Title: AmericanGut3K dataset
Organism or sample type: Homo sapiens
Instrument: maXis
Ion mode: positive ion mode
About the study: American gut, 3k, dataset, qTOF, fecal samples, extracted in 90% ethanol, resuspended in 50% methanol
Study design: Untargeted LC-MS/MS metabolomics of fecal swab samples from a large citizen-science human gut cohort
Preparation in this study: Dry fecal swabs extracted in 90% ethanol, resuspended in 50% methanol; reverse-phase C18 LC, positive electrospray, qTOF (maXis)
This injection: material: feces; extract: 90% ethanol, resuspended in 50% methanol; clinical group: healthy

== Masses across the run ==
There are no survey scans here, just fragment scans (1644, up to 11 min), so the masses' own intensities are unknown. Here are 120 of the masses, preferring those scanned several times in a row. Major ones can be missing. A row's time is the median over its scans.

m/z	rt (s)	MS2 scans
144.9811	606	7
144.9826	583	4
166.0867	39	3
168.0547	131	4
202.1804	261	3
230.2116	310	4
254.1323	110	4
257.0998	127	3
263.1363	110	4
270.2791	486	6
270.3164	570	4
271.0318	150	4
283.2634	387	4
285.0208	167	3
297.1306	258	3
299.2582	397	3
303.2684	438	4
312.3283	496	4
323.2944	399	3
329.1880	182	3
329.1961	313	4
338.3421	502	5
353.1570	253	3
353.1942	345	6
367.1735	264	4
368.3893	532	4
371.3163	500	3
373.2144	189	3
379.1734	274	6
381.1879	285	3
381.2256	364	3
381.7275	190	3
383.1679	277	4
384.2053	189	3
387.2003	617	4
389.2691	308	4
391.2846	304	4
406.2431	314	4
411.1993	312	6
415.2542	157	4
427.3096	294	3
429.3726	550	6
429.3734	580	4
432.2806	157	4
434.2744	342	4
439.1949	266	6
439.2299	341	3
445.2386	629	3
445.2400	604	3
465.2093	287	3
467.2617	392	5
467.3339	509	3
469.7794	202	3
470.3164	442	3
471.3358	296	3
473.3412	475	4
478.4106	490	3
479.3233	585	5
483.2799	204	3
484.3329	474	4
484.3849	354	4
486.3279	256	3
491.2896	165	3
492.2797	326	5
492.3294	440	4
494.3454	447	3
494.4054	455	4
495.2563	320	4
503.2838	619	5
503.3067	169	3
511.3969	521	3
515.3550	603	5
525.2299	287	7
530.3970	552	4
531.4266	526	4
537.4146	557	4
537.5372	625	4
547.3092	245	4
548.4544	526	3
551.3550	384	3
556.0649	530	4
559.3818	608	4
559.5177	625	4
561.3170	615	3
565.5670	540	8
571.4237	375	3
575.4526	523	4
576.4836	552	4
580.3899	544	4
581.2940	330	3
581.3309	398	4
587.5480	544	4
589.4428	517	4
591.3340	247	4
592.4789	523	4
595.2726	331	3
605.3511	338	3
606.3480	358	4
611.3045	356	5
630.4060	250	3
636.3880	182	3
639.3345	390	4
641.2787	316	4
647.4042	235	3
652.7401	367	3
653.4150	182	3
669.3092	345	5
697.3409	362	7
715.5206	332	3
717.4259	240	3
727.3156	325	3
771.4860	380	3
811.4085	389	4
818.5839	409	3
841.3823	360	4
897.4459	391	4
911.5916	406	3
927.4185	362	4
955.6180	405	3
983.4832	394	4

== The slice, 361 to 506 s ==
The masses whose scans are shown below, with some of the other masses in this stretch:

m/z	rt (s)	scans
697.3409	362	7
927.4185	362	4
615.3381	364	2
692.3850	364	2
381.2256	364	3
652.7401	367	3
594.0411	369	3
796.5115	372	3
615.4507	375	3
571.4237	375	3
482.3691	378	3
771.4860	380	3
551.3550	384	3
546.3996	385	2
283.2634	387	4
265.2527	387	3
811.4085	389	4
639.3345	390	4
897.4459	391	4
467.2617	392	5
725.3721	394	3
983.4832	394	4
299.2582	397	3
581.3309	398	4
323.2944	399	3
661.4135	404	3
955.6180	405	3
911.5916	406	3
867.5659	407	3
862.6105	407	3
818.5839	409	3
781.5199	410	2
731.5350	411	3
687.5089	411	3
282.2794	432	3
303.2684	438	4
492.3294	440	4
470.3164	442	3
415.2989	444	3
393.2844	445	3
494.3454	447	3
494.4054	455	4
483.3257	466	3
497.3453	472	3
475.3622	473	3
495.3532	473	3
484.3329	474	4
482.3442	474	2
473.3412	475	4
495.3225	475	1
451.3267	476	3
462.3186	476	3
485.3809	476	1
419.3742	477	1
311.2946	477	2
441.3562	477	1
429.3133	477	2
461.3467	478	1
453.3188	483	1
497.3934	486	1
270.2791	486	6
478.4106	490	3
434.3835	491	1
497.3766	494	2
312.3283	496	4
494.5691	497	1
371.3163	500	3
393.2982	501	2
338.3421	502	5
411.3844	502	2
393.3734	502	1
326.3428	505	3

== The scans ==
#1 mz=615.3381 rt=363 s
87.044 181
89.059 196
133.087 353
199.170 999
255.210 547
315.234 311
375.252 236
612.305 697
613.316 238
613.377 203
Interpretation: Best ion formula, uncertain: C31H51O12+. A better scan would help confirm this.

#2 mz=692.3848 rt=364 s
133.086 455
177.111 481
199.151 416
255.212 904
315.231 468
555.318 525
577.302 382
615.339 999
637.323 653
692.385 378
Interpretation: Best ion formula, uncertain: C33H58NO14+. A better scan would help confirm this.
Peak formulas, by exact mass:
- 315.231: C21H31O2+
- 577.302: C31H45O10+
- 615.339: C31H51O12+ (C2H7NO2 lost)
- 692.385: precursor

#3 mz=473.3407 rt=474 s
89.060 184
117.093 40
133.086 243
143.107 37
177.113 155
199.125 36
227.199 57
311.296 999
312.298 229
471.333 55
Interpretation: Small ions: 89.060 C4H9O2+. Often a marker: 89.060 (polyethylene glycol unit); isomers are possible. No confident formula. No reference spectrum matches.

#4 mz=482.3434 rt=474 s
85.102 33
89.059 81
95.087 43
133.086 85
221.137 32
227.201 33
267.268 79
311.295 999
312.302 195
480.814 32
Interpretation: Small ions: 89.059 C4H9O2+. No confident formula. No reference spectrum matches.

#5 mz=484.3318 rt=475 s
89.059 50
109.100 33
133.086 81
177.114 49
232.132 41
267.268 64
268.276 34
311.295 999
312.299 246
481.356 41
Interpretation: Small ions: 89.059 C4H9O2+. No confident formula. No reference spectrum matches.

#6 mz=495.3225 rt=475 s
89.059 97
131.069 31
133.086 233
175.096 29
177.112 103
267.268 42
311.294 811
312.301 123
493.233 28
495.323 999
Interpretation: Small ions: 89.059 C4H9O2+. No confident formula. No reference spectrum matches.

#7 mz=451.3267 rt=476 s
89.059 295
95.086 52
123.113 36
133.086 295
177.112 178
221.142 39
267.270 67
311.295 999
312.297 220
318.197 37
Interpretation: Small ions: 95.086 C7H11+, 89.059 C4H9O2+. Often a marker: 89.059 (polyethylene glycol unit); isomers are possible. Formula candidates: C23H47O8+ 0.50. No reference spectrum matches.

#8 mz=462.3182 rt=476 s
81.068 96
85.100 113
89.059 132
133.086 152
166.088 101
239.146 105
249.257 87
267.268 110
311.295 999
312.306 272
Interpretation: Best ion formula, uncertain: C27H44NO5+. A better scan would help confirm this.
Structure candidates for C27H40O5 [M+NH4]+, most likely first:
- 0.10 CC1CCC2(OC1)OC1CC3C4CCC5CC(O)CCC5(C)C4C(=O)C(=O)C3(C)C1C2C
- 0.07 CC1COC2(OC3CC4C5CCC6CC(O)CCC6(C)C5CC(=O)C4(C)C3C2C)C(=O)C1
- 0.03 Nummularogenin, CC1CCC2(OC1)OC1CC3C4CCC5CC(O)C(=O)CC5(C)C4CC(=O)C3(C)C1C2C
- 0.80 none of these
Peak formulas, by exact mass:
- 249.257: C18H33+
- 267.268: C18H35O+
- 311.295: C20H39O2+

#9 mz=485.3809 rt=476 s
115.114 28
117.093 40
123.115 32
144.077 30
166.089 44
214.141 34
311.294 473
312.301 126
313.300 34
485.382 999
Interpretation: Best ion formula, uncertain: C28H53O6+. A better scan would help confirm this.
Structure candidates for C28H52O6 [M+H]+, most likely first:
- 0.20 C=C(C)C(=O)OCCOCCOCCOC(=O)CCCCCCCCCCCCCCCCC
- 0.80 none of these
Peak formulas, by exact mass:
- 311.294: C20H39O2+
- 485.382: precursor

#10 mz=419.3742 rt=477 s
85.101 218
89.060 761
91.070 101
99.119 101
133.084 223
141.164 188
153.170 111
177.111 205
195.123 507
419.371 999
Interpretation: Tentatively 2-[2-[2-(2-hexadecoxyethoxy)ethoxy]ethoxy]ethanol, CCCCCCCCCCCCCCCCOCCOCCOCCOCCO or a related isomer (C24H50O5, [M+H]+). A better scan would help confirm this.
Peak formulas, by exact mass:
- 85.101: C6H13+
- 141.164: C10H21+
- 195.123: C8H19O5+
- 419.371: precursor

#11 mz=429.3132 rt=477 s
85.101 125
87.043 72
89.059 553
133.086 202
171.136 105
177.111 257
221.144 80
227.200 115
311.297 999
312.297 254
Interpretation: Small ions: 89.059 C4H9O2+, 87.043 C4H7O2+, 85.101 C6H13+. Often a marker: 89.059 (polyethylene glycol unit); isomers are possible. No confident formula. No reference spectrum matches.

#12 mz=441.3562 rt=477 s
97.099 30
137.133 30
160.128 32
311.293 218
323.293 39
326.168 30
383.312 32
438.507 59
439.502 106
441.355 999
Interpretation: Comes out with scan 10, and together they fit one molecule, C24H50O5, as [M+H]+ there and [M+Na]+ here. Without that clue: Best ion formula, uncertain: C26H49O5+. A better scan would help confirm this.

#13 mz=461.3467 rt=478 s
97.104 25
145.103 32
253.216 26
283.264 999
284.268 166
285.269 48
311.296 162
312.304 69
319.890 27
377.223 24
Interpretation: Best ion formula, uncertain: C25H49O7+. A better scan would help confirm this.
Peak formulas, by exact mass:
- 283.264: C18H35O2+
- 311.296: C20H39O2+

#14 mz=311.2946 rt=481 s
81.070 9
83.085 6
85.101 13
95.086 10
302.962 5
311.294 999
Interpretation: Ion C20H39O2+, likely [M+H]+ of C20H38O2; structure open.
Structure candidates for C20H38O2 [M+H]+, most likely first:
- 0.38 oleyl acetate, CCCCCCCCC=CCCCCCCCCOC(C)=O
- 0.08 13E-Octadecenyl acetate, CCCCC=CCCCCCCCCCCCCOC(C)=O
- 0.07 Vaccenyl acetate, CCCCCCC=CCCCCCCCCCCOC(C)=O
- 0.04 [(Z)-octadec-8-enyl] acetate, CCCCCCCCCC=CCCCCCCCOC(C)=O
- 0.43 none of these
Peak formulas, by exact mass:
- 81.070: C6H9+
- 83.085: C6H11+
- 85.101: C6H13+
- 95.086: C7H11+
- 311.294: precursor

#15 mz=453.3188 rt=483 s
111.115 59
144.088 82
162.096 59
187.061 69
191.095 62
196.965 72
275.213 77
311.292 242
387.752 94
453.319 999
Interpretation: Best ion formula, uncertain: C24H46NaO6+. A better scan would help confirm this.

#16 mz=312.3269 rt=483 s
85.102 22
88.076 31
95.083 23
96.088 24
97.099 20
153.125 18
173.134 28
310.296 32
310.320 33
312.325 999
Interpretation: Best ion formula, uncertain: C20H42NO+. A better scan would help confirm this.

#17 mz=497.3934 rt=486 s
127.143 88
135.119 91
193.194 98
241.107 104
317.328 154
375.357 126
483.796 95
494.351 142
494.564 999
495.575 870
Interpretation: Mass differences fit C6H12O6 to 317.328. No confident formula. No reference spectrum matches.

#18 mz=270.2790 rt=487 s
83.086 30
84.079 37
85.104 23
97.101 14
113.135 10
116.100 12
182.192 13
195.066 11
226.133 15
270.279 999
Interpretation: The ion is C17H36NO+. A better scan would help confirm this.

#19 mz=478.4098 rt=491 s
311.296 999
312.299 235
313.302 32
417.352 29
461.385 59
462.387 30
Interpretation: The ion is C26H56NO6+. Much of the strong signal is not assigned to this ion.

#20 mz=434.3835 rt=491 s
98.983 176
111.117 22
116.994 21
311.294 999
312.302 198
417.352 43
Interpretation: The ion is C24H52NO5+. Much of the strong signal is not assigned to this ion.

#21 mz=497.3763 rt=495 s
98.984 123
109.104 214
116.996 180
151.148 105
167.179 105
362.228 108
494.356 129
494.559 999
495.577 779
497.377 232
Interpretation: Small ions: 167.179 C12H23+, 151.148 C11H19+. No confident formula. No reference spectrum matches.

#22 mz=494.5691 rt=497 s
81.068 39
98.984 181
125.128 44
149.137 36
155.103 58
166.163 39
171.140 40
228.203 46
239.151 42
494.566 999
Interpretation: Best ion formula, uncertain: C34H72N+. A better scan would help confirm this.

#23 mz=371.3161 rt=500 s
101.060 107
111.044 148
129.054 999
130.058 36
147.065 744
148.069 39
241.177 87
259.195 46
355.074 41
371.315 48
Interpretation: [M+H]+ of C22H42O4, probably Di(2-ethylhexyl) adipate, CCCCC(CC)COC(=O)CCCCC(=O)OCC(CC)CCCC. Class: Fatty Acyls.
Structure candidates for C22H42O4 [M+H]+, most likely first:
- 0.71 Di(2-ethylhexyl) adipate, CCCCC(CC)COC(=O)CCCCC(=O)OCC(CC)CCCC
- 0.05 bis(2,2,4-trimethylpentyl) hexanedioate, CC(C)CC(C)(C)COC(=O)CCCCC(=O)OCC(C)(C)CC(C)C
- 0.04 Dioctyl adipate, CCCCCCCCOC(=O)CCCCC(=O)OCCCCCCCC
- 0.20 none of these
Peak formulas, by exact mass:
- 101.060: C5H9O2+
- 111.044: C6H7O2+
- 129.054: C6H9O3+
- 147.065: C6H11O4+
- 371.315: precursor

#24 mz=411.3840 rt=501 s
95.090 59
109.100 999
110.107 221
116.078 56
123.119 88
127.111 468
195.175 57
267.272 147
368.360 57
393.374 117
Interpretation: The ion is C26H51O3+. A better scan would help confirm this.
Peak formulas, by exact mass:
- 109.100: C8H13+
- 127.111: C8H15O+
- 195.175: C13H23O+
- 393.374: C26H49O2+ (H2O lost)

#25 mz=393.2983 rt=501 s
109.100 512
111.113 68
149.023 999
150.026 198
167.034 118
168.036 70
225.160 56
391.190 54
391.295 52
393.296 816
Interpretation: Appears at about the same time as scan 23, and together they fit one molecule, C22H42O4, as [M+H]+ there and [M+Na]+ here. From this scan alone: Best ion formula, uncertain: C24H41O4+. A better scan would help confirm this.
Peak formulas, by exact mass:
- 149.023: C8H5O3+
- 167.034: C8H7O4+

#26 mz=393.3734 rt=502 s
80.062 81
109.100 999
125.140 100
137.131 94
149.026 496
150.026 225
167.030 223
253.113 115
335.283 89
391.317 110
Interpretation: Best ion formula, uncertain: C26H49O2+. A better scan would help confirm this.

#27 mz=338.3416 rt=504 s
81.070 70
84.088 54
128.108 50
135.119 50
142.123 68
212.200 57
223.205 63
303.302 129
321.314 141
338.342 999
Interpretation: Probably FA 22:1 amide, C22H43NO, as [M+H]+.

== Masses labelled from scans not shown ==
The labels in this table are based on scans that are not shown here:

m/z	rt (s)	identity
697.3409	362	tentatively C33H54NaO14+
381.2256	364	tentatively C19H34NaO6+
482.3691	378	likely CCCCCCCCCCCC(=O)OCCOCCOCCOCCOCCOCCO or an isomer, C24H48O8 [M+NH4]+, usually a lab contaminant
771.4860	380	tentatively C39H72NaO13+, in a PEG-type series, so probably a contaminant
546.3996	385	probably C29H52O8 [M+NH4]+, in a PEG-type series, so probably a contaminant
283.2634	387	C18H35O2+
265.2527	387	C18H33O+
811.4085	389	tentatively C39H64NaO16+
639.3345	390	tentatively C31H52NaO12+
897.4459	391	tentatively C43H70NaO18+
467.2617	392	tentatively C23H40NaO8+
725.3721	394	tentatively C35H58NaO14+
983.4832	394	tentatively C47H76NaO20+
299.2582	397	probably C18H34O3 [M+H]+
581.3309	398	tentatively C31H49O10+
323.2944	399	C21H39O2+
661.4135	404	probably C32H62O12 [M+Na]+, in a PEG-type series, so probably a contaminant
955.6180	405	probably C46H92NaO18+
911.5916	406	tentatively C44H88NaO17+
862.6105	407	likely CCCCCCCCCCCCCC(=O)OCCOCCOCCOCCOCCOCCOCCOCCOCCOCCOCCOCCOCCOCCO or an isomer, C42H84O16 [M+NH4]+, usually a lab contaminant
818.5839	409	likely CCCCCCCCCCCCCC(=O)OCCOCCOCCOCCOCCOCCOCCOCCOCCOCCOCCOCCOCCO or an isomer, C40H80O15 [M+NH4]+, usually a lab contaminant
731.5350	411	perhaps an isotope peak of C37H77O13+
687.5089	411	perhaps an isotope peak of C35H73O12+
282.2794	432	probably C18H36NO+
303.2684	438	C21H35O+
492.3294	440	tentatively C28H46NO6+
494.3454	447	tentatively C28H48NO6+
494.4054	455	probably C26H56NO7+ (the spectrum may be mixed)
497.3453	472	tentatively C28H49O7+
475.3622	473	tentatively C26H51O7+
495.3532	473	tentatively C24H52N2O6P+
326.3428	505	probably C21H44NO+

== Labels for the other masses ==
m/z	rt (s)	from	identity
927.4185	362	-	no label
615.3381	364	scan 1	tentatively C31H51O12+
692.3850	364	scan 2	tentatively C33H58NO14+
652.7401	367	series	likely an ethoxylated polymer, one of a series with steps of C2H4O
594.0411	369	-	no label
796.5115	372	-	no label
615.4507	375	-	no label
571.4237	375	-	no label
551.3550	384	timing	probably [M+Na]+ of the molecule that gives 546.3996 (C29H52O8), in a PEG-type series, so probably a contaminant
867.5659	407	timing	probably [M+Na]+ of the molecule that gives 862.6105 (C42H84O16), usually a lab contaminant
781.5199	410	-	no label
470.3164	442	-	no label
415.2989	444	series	likely an ethoxylated polymer, one of a series with steps of C2H4O
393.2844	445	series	likely an ethoxylated polymer, one of a series with steps of C2H4O
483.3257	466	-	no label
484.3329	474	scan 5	no label
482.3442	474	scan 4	no label
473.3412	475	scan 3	no label
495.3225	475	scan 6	no label
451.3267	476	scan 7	no label
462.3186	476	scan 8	tentatively C27H44NO5+
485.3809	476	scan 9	tentatively C28H53O6+
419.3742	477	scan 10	tentatively 2-[2-[2-(2-hexadecoxyethoxy)ethoxy]ethoxy]ethanol or an isomer, C24H50O5 [M+H]+, usually a lab contaminant
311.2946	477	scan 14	probably C20H38O2 [M+H]+
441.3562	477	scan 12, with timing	tentatively C26H49O5+, though it may just be [M+Na]+ of the molecule that gives 419.3742 (C24H50O5), usually a lab contaminant
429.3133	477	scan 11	no label
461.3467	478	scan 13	tentatively C25H49O7+
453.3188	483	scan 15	tentatively C24H46NaO6+
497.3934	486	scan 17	no label
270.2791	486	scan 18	probably C17H36NO+
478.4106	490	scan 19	probably C26H56NO6+ (the spectrum may be mixed)
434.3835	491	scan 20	probably C24H52NO5+ (the spectrum may be mixed)
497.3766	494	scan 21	no label
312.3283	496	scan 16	tentatively C20H42NO+
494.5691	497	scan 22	tentatively C34H72N+
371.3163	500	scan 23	likely Di(2-ethylhexyl) adipate, C22H42O4 [M+H]+, usually a lab contaminant
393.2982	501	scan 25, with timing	tentatively C24H41O4+, though it may just be [M+Na]+ of the molecule that gives 371.3163 (likely Di(2-ethylhexyl) adipate), usually a lab contaminant
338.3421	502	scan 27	likely FA 22:1 amide, C22H43NO [M+H]+, usually a lab contaminant
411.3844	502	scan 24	probably C26H51O3+
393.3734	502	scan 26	tentatively C26H49O2+

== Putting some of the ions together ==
- At 385 s, 2 masses probably come from one molecule, C29H52O8, in a PEG-type series, so probably a contaminant: 546.3996 [M+NH4]+ and 551.3550 [M+Na]+.
- At 407 s, 2 masses probably come from one molecule, likely CCCCCCCCCCCCCC(=O)OCCOCCOCCOCCOCCOCCOCCOCCOCCOCCOCCOCCOCCOCCO or an isomer (C42H84O16), usually a lab contaminant: 862.6105 [M+NH4]+ and 867.5659 [M+Na]+.